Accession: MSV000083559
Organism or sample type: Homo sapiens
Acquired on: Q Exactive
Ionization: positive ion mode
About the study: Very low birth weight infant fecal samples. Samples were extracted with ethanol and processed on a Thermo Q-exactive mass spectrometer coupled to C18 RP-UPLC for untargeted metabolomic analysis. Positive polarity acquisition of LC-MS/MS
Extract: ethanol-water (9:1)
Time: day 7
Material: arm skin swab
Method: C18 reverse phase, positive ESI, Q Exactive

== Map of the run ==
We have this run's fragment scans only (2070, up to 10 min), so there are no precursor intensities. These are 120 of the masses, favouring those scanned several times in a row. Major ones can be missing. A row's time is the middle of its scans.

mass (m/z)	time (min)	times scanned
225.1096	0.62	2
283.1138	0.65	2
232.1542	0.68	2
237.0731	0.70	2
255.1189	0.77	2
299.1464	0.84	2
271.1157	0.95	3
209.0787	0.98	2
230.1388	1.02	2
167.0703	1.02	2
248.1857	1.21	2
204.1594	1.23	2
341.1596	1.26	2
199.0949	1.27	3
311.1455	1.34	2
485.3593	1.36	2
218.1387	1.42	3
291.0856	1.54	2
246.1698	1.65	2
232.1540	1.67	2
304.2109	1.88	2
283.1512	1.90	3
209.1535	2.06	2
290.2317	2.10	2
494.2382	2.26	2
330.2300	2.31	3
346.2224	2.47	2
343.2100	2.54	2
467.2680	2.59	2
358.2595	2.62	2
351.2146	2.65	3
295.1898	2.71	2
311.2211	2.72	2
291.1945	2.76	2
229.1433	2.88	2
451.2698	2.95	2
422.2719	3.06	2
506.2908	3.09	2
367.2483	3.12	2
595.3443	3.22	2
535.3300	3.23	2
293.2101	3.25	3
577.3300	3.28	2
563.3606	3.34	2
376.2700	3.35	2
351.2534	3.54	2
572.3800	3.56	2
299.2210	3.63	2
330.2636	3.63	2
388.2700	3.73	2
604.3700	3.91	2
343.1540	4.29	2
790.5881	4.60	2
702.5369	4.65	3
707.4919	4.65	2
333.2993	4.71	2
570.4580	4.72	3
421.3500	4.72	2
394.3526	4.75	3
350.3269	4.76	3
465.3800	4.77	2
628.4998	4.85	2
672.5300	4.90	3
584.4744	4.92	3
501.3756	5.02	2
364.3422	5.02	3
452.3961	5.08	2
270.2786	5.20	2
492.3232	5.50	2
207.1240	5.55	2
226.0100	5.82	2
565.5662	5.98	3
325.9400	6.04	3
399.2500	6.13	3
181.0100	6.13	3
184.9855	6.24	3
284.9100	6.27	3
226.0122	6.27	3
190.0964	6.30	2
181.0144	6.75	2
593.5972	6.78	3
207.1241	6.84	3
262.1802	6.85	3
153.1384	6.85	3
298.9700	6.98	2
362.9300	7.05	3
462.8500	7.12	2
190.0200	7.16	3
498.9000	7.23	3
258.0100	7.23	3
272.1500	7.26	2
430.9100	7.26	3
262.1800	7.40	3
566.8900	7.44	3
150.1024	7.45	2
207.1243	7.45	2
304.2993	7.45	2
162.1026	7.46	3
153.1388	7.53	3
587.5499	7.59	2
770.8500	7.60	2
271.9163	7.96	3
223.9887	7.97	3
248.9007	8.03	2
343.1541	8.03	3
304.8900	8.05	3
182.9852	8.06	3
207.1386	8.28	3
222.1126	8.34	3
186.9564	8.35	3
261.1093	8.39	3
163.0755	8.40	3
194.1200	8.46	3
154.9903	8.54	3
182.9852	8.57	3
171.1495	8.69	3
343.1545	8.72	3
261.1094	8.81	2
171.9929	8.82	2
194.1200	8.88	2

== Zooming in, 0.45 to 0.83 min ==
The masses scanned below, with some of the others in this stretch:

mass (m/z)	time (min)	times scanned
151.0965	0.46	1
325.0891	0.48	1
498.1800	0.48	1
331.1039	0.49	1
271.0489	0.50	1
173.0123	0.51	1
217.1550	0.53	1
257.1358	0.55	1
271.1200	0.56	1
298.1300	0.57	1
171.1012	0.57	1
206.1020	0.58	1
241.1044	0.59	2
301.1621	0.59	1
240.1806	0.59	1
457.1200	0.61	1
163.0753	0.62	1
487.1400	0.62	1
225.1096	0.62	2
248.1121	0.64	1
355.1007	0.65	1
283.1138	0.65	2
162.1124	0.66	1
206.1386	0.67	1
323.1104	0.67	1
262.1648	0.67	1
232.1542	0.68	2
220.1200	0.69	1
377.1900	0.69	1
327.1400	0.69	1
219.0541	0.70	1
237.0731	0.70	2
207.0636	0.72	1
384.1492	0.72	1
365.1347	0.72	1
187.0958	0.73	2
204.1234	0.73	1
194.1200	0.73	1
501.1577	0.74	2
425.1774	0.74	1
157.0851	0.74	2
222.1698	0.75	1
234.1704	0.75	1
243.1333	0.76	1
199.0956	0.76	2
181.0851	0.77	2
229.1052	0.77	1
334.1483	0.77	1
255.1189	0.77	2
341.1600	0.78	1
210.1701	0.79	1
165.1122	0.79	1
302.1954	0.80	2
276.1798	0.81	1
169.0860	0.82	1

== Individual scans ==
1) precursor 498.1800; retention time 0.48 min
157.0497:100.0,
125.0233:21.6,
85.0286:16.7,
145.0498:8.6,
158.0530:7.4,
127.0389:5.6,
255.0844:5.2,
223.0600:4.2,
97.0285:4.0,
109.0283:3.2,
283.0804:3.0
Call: Ion C19H32NO14+, likely [M+NH4]+ of C19H28O14; structure open.
Chance of each structure for C19H28O14 [M+NH4]+:
- 0.09 COc1cc(OC2OC(COC3OC(CO)C(O)C(O)C3O)C(O)C(O)C2O)cc(O)c1O (in silico)
- 0.04 COc1c(O)cc(OC2OC(COC3OC(CO)C(O)C(O)C3O)C(O)C(O)C2O)cc1O (in silico)
- 0.87 not listed
Assigned peaks:
- 223.0600 = C11H11O5+
- 157.0497 = C7H9O4+
- 145.0498 = C6H9O4+
- 127.0389 = C6H7O3+
- 125.0233 = C6H5O3+
- 97.0285 = C5H5O2+
- 85.0286 = C4H5O2+

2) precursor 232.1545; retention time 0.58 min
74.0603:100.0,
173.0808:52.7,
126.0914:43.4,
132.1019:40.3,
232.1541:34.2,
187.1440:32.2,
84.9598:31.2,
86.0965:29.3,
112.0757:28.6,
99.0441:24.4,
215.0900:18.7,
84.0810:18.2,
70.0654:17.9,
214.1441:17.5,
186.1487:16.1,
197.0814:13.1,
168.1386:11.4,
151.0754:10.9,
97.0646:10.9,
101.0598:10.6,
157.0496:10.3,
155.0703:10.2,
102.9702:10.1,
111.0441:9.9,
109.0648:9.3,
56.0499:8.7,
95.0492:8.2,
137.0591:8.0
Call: Ion formula C11H22NO4+; adduct and structure open.
Assigned peaks:
- 232.1541 = precursor
- 214.1441 = C11H20NO3+ (loss of H2O)
- 186.1487 = C10H20NO2+ (loss of CH2O2)
- 173.0808 = C8H13O4+ (loss of C3H9N)
- 168.1386 = C10H18NO+ (loss of CH2O2 + H2O)
- 155.0703 = C8H11O3+
- 151.0754 = C9H11O2+
- 137.0591 = C8H9O2+
- 132.1019 = C6H14NO2+ (loss of C5H8O2)
- 126.0914 = C7H12NO+ (loss of C4H10O3)
- 112.0757 = C6H10NO+ (loss of C5H12O3)
- 111.0441 = C6H7O2+
- 109.0648 = C7H9O+
- 101.0598 = C5H9O2+ (loss of C6H13NO2)
- 99.0441 = C5H7O2+ (loss of C6H15NO2)
- 97.0646 = C6H9O+ (loss of C5H13NO3)
- 95.0492 = C6H7O+
- 86.0965 = C5H12N+ (loss of C6H10O4)
- 84.0810 = C5H10N+ (loss of C6H12O4)
- 74.0603 = C3H8NO+ (loss of C8H14O3)
- 70.0654 = C4H8N+ (loss of C7H14O4)
- 56.0499 = C3H6N+ (loss of C8H16O4)

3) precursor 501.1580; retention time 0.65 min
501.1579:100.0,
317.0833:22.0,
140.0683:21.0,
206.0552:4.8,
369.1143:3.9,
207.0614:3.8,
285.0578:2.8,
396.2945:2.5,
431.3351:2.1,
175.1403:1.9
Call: Ion C20H30NaO13+, likely [M+Na]+ of C20H30O13; structure open. Class: Organooxygen compounds.
Assigned peaks:
- 501.1579 = precursor
- 369.1143 = C15H22NaO9+ (loss of C5H8O4)
- 317.0833 = C11H18NaO9+ (loss of C9H12O4)
- 285.0578 = C10H14NaO8+
- 207.0614 = C9H12NaO4+
- 206.0552 = C9H11NaO4+•

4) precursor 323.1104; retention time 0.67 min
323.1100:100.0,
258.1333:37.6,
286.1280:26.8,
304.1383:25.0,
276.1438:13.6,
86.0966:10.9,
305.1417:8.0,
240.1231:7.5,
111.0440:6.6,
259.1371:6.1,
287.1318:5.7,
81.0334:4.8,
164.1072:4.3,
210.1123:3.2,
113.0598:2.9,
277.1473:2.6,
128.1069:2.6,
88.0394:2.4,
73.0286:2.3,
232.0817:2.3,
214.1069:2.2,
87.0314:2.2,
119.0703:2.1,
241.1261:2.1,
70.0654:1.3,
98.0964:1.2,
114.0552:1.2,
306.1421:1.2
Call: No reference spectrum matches. No confident formula. By mass alone: 119.0703 C5H11O3+, 88.0394 C3H6NO2+, 86.0966 C5H12N+, 73.0286 C3H5O2+. Possible markers: 86.0966 (leucine or isoleucine immonium).

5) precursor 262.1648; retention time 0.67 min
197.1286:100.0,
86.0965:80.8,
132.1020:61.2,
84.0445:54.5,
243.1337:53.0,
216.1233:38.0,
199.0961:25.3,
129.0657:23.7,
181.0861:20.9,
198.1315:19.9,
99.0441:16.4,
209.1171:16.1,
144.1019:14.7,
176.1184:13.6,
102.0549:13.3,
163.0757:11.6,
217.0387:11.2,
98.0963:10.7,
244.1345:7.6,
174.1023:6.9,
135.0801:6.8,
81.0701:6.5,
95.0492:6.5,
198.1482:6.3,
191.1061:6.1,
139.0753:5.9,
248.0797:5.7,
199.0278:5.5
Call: Tentative composition C12H24NO5+. This scan alone may not settle the call.
Assigned peaks:
- 216.1233 = C10H18NO4+ (loss of C2H6O)
- 209.1171 = C12H17O3+ (loss of 2 H2O + NH3)
- 199.0961 = C10H15O4+
- 198.1482 = C11H20NO2+ (loss of CH2O2 + H2O)
- 191.1061 = C12H15O2+
- 181.0861 = C10H13O3+
- 163.0757 = C10H11O2+
- 144.1019 = C7H14NO2+ (loss of C5H10O3)
- 139.0753 = C8H11O2+
- 135.0801 = C9H11O+
- 132.1020 = C6H14NO2+ (loss of C6H10O3)
- 102.0549 = C4H8NO2+ (loss of C8H16O3)
- 99.0441 = C5H7O2+ (loss of C7H17NO3)
- 98.0963 = C6H12N+ (loss of C6H12O5)
- 95.0492 = C6H7O+
- 86.0965 = C5H12N+ (loss of C7H12O5)
- 84.0445 = C4H6NO+ (loss of C8H18O4)
- 81.0701 = C6H9+ (loss of C6H15NO5)

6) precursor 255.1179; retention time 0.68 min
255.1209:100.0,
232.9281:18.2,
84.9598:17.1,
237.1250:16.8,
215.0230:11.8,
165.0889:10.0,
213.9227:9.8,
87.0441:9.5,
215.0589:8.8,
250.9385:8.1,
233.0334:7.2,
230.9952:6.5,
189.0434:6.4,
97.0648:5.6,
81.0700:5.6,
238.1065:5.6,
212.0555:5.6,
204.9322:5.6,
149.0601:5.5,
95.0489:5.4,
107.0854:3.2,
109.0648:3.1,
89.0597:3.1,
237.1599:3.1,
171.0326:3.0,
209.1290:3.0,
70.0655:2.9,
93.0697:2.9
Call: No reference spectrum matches. No confident formula. By mass alone: 107.0854 C8H11+, 93.0697 C7H9+, 89.0597 C4H9O2+, 87.0441 C4H7O2+, 81.0700 C6H9+, 70.0655 C4H8N+. Possible markers: 89.0597 (polyethylene glycol unit), 70.0655 (proline immonium).

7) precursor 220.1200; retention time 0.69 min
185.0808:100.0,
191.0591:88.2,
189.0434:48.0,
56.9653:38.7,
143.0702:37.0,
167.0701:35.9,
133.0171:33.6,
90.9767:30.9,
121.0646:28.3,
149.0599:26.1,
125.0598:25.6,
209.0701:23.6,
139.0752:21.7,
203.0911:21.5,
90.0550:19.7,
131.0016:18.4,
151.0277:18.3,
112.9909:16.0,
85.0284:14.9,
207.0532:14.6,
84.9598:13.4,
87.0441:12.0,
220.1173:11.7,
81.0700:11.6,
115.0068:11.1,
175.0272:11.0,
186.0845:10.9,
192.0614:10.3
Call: Ion C9H18NO5+, likely [M+NH4]+ of C9H14O5; structure open.

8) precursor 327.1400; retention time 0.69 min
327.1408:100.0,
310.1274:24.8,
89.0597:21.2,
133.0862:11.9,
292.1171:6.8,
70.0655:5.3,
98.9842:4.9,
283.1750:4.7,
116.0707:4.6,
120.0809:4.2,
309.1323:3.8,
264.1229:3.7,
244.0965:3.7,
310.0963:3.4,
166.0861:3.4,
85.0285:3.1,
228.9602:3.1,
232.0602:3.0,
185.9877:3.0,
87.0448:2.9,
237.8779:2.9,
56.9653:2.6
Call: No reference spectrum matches. No confident formula. By mass alone: 120.0809 C8H10N+, 116.0707 C5H10NO2+, 89.0597 C4H9O2+, 87.0448 C4H7O2+, 85.0285 C4H5O2+, 70.0655 C4H8N+. Possible markers: 120.0809 (phenylalanine immonium), 89.0597 (polyethylene glycol unit), 70.0655 (proline immonium).

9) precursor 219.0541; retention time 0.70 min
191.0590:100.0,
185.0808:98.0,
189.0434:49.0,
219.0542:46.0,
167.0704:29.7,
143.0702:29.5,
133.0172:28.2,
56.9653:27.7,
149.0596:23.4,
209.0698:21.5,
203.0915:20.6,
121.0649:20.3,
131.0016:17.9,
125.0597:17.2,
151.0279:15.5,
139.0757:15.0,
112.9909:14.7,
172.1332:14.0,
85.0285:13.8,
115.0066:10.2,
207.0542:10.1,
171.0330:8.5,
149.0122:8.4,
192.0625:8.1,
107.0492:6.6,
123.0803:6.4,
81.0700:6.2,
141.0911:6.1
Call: Reads as calcium adduct ion (CaC7H15O5+). This scan alone may not settle the call.

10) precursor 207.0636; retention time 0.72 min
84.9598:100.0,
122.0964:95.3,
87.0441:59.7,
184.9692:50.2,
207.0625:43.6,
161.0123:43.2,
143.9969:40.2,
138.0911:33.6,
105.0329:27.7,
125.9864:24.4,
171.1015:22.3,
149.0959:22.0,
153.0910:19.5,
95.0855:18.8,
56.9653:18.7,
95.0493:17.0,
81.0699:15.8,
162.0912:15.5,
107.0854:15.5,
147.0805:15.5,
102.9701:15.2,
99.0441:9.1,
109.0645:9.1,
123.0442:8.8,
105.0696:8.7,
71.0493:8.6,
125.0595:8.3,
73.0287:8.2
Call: Tentative composition C11H11O4+. This scan alone may not settle the call. Much of the strong signal is not assigned to this ion.

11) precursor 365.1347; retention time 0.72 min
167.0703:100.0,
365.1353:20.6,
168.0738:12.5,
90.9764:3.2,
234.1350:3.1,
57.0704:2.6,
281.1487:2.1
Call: Tentative composition C20H22NaO5+. Another ion of the same compound would help confirm this.
Assigned peaks:
- 365.1353 = precursor
- 167.0703 = C9H11O3+ (loss of C11H11NaO2)

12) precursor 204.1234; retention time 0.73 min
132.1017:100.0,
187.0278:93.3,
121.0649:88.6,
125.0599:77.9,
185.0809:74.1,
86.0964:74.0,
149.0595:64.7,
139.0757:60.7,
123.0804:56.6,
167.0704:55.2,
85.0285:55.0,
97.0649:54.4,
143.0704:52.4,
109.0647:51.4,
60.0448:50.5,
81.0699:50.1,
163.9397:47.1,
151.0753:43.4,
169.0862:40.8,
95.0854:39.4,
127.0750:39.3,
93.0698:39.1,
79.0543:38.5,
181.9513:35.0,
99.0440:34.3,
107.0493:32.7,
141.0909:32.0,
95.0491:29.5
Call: Tentative composition C9H18NO4+.
Assigned peaks:
- 169.0862 = C9H13O3+ (loss of H2O + NH3)
- 151.0753 = C9H11O2+ (loss of 2 H2O + NH3)
- 143.0704 = C7H11O3+ (loss of C2H7NO)
- 141.0909 = C8H13O2+ (loss of CH5NO2)
- 139.0757 = C8H11O2+
- 127.0750 = C7H11O2+ (loss of C2H7NO2)
- 125.0599 = C7H9O2+
- 121.0649 = C8H9O+
- 109.0647 = C7H9O+
- 107.0493 = C7H7O+
- 99.0440 = C5H7O2+ (loss of C4H11NO2)
- 97.0649 = C6H9O+ (loss of C3H9NO3)
- 95.0854 = C7H11+ (loss of C2H7NO4)
- 95.0491 = C6H7O+
- 93.0698 = C7H9+
- 85.0285 = C4H5O2+ (loss of C5H13NO2)
- 81.0699 = C6H9+ (loss of C3H9NO4)
- 79.0543 = C6H7+

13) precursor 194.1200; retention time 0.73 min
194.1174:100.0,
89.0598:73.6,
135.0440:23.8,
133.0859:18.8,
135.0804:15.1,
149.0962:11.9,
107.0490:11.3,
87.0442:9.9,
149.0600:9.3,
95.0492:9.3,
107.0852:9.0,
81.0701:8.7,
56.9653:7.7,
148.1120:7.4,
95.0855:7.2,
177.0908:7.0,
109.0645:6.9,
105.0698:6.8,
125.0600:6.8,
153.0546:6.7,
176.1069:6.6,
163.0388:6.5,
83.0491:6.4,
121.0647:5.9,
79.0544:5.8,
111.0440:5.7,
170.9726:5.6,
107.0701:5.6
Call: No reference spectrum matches. No confident formula. By mass alone: 89.0598 C4H9O2+. Possible markers: 89.0598 (polyethylene glycol unit).

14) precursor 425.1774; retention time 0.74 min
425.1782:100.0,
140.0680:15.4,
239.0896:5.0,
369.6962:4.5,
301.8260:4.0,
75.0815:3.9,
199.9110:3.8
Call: Ion formula C16H29N2O11+; adduct and structure open. Another ion of the same compound would help confirm this.

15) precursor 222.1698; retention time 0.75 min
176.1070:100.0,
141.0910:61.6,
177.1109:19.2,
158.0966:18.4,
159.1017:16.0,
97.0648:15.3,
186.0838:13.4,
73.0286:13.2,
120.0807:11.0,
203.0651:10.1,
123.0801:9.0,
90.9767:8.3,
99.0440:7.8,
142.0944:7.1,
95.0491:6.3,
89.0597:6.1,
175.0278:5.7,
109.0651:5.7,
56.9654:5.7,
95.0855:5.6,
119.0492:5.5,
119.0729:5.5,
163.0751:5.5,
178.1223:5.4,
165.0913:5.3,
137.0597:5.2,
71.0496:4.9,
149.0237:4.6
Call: Ion C10H24NO4+, likely [M+NH4]+ of C10H20O4; structure open.

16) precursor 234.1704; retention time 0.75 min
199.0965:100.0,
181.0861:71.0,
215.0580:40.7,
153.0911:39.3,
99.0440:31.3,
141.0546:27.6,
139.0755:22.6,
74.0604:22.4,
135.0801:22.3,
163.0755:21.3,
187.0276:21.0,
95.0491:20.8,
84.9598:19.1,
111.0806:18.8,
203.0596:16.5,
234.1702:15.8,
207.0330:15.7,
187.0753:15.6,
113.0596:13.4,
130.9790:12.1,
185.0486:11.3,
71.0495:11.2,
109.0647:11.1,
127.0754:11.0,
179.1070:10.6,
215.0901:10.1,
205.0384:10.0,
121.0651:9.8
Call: Tentative composition C11H24NO4+. Much of the strong signal is not assigned to this ion.

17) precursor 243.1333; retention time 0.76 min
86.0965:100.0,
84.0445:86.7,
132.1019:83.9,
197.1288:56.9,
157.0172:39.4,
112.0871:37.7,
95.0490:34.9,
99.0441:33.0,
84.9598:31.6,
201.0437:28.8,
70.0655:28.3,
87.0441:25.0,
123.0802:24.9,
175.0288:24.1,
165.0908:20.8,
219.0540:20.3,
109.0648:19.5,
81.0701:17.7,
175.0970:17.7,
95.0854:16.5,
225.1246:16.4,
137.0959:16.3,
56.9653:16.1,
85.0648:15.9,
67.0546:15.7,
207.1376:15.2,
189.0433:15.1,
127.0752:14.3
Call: Ion C11H19N2O4+, likely [M+H]+ of C11H18N2O4; structure open.
Assigned peaks:
- 225.1246 = C11H17N2O3+ (loss of H2O)
- 197.1288 = C10H17N2O2+ (loss of CH2O2)
- 175.0970 = C8H15O4+ (loss of C3H4N2)
- 165.0908 = C10H13O2+ (loss of CH6N2O2)
- 137.0959 = C9H13O+ (loss of C2H6N2O3)
- 132.1019 = C6H14NO2+ (loss of C5H5NO2)
- 127.0752 = C7H11O2+ (loss of C4H8N2O2)
- 109.0648 = C7H9O+ (loss of C4H10N2O3)
- 99.0441 = C5H7O2+ (loss of C6H12N2O2)
- 95.0854 = C7H11+ (loss of C4H8N2O4)
- 95.0490 = C6H7O+ (loss of C5H12N2O3)
- 87.0441 = C4H7O2+ (loss of C7H12N2O2)
- 86.0965 = C5H12N+ (loss of C6H7NO4)
- 85.0648 = C5H9O+ (loss of C6H10N2O3)
- 84.0445 = C4H6NO+ (loss of C7H13NO3)
- 81.0701 = C6H9+ (loss of C5H10N2O4)
- 70.0655 = C4H8N+ (loss of C7H11NO4)
- 67.0546 = C5H7+ (loss of C6H12N2O4)

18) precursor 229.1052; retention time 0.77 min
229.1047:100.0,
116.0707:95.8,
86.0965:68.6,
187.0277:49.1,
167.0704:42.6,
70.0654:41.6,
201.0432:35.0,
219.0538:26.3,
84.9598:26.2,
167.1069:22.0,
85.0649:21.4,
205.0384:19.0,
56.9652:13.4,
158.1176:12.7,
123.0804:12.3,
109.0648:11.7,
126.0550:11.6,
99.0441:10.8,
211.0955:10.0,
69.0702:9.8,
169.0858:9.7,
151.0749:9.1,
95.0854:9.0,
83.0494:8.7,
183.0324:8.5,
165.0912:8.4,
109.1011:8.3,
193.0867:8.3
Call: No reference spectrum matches. No confident formula. Mass differences fit H2O to 211.0955. By mass alone: 109.1011 C8H13+, 95.0854 C7H11+, 86.0965 C5H12N+, 70.0654 C4H8N+, 69.0702 C5H9+. Possible markers: 86.0965 (leucine or isoleucine immonium), 70.0654 (proline immonium).

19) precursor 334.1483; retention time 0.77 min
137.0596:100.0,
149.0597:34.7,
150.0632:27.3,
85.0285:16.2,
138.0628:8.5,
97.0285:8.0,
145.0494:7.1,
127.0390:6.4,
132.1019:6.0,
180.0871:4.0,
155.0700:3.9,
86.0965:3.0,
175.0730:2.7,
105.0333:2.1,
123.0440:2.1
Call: Ion formula C14H24NO8+; adduct and structure open. Class: Organooxygen compounds.
Assigned peaks:
- 149.0597 = C9H9O2+
- 145.0494 = C6H9O4+ (loss of C8H15NO4)
- 137.0596 = C8H9O2+ (loss of C6H15NO6)
- 127.0390 = C6H7O3+
- 97.0285 = C5H5O2+
- 85.0285 = C4H5O2+

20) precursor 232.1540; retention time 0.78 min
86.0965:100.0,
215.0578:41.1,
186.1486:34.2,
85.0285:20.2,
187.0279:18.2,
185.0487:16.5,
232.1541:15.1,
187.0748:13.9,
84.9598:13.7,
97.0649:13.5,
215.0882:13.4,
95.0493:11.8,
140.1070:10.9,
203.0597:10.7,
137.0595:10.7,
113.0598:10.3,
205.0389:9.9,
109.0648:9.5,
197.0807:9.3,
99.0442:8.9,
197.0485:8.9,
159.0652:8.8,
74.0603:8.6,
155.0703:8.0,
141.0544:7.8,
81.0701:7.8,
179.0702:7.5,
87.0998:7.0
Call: Tentative composition C11H22NO4+.
Assigned peaks:
- 232.1541 = precursor
- 186.1486 = C10H20NO2+ (loss of CH2O2)
- 159.0652 = C7H11O4+ (loss of C4H11N)
- 155.0703 = C8H11O3+
- 140.1070 = C8H14NO+ (loss of C3H8O3)
- 137.0595 = C8H9O2+
- 113.0598 = C6H9O2+ (loss of C5H13NO2)
- 109.0648 = C7H9O+
- 99.0442 = C5H7O2+ (loss of C6H15NO2)
- 97.0649 = C6H9O+ (loss of C5H13NO3)
- 95.0493 = C6H7O+
- 86.0965 = C5H12N+ (loss of C6H10O4)
- 85.0285 = C4H5O2+ (loss of C7H17NO2)
- 81.0701 = C6H9+ (loss of C5H13NO4)
- 74.0603 = C3H8NO+ (loss of C8H14O3)

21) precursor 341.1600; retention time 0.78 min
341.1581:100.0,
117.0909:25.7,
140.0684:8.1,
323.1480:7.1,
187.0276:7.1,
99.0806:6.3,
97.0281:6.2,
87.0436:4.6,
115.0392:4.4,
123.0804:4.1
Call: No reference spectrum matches. Tentative formulas, best first: C18H21N4O3+, score 0.76. The first would be C18H20N4O3 as [M+H]+. If C18H21N4O3+: assigned product ions: 323.1480 C18H19N4O2+, 117.0909 C6H13O2+, 115.0392 C5H7O3+, 99.0806 C6H11O+, 97.0281 C5H5O2+, 87.0436 C4H7O2+. Mass differences fit H2O to 323.1480.

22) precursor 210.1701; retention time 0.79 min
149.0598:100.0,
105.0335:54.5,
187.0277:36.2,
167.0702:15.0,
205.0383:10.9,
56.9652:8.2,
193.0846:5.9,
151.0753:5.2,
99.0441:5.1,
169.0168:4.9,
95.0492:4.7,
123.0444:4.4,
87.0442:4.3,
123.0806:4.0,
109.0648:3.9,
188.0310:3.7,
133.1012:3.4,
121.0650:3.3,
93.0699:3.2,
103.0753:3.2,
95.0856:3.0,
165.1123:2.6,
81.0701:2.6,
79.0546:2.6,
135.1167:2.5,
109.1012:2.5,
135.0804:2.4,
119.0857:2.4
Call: Tentative composition C9H24NO4+. This spectrum alone may not be enough to confirm it. Much of the strong signal is not assigned to this ion.

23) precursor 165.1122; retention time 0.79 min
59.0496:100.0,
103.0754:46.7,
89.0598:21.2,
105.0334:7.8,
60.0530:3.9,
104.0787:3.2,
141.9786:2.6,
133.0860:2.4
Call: [M+H]+ of C7H16O4, probably Triethylene glycol monomethyl ether, COCCOCCOCCO. Class: Organooxygen compounds.
Chance of each structure for C7H16O4 [M+H]+:
- 0.74 Triethylene glycol monomethyl ether, COCCOCCOCCO
- 0.26 not listed
Assigned peaks:
- 103.0754 = C5H11O2+ (loss of C2H6O2)
- 89.0598 = C4H9O2+ (loss of C3H8O2)
- 59.0496 = C3H7O+ (loss of C4H10O3)

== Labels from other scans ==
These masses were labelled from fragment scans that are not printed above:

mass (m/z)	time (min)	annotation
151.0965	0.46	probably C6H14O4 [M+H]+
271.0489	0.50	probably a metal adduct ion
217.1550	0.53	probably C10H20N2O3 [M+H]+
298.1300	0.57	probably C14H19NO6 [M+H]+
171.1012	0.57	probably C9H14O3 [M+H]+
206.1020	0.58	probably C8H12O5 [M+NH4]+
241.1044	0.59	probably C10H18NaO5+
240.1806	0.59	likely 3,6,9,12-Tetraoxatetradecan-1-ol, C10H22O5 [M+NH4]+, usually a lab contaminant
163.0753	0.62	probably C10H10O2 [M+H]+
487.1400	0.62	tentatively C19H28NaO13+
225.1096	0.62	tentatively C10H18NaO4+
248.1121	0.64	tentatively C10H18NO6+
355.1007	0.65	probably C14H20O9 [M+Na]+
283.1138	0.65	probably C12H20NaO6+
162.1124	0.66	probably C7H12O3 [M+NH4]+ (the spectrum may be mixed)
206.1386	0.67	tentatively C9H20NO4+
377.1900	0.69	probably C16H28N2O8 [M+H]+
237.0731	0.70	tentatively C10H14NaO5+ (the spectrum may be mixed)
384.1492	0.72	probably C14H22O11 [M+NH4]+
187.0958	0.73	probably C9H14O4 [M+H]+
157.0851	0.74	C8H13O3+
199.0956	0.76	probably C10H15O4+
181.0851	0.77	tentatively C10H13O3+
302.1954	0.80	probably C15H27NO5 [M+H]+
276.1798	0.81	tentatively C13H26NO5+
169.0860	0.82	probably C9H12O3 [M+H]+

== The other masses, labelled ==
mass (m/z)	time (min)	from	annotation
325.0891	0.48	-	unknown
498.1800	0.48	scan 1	probably C19H28O14 [M+NH4]+
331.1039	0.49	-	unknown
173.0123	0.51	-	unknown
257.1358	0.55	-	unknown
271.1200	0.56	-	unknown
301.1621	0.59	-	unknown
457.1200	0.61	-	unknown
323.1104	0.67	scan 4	unknown
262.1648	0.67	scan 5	tentatively C12H24NO5+
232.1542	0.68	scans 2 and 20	C11H22NO4+
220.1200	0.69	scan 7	probably C9H14O5 [M+NH4]+
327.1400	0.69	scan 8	unknown
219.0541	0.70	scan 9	probably a calcium adduct ion
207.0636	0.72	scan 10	tentatively C11H11O4+ (the spectrum may be mixed)
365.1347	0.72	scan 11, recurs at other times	tentatively C20H22NaO5+ (perhaps background, or a peak's tail)
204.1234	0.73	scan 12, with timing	probably [M+NH4]+ of the molecule that gives 187.0958 (C9H14O4)
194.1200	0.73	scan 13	unknown
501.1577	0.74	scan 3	probably C20H30O13 [M+Na]+
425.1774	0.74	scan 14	probably C16H29N2O11+
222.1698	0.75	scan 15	probably C10H20O4 [M+NH4]+
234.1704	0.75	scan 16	tentatively C11H24NO4+ (the spectrum may be mixed)
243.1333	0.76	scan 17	probably C11H18N2O4 [M+H]+
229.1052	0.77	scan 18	unknown
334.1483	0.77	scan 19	C14H24NO8+
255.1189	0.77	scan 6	unknown
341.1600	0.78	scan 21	unknown
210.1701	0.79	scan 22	tentatively C9H24NO4+ (the spectrum may be mixed)
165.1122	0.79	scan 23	likely Triethylene glycol monomethyl ether, C7H16O4 [M+H]+, usually a lab contaminant

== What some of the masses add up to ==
- At 0.73 min, 2 masses probably come from one molecule, C9H14O4: 187.0958 [M+H]+ and 204.1234 [M+NH4]+.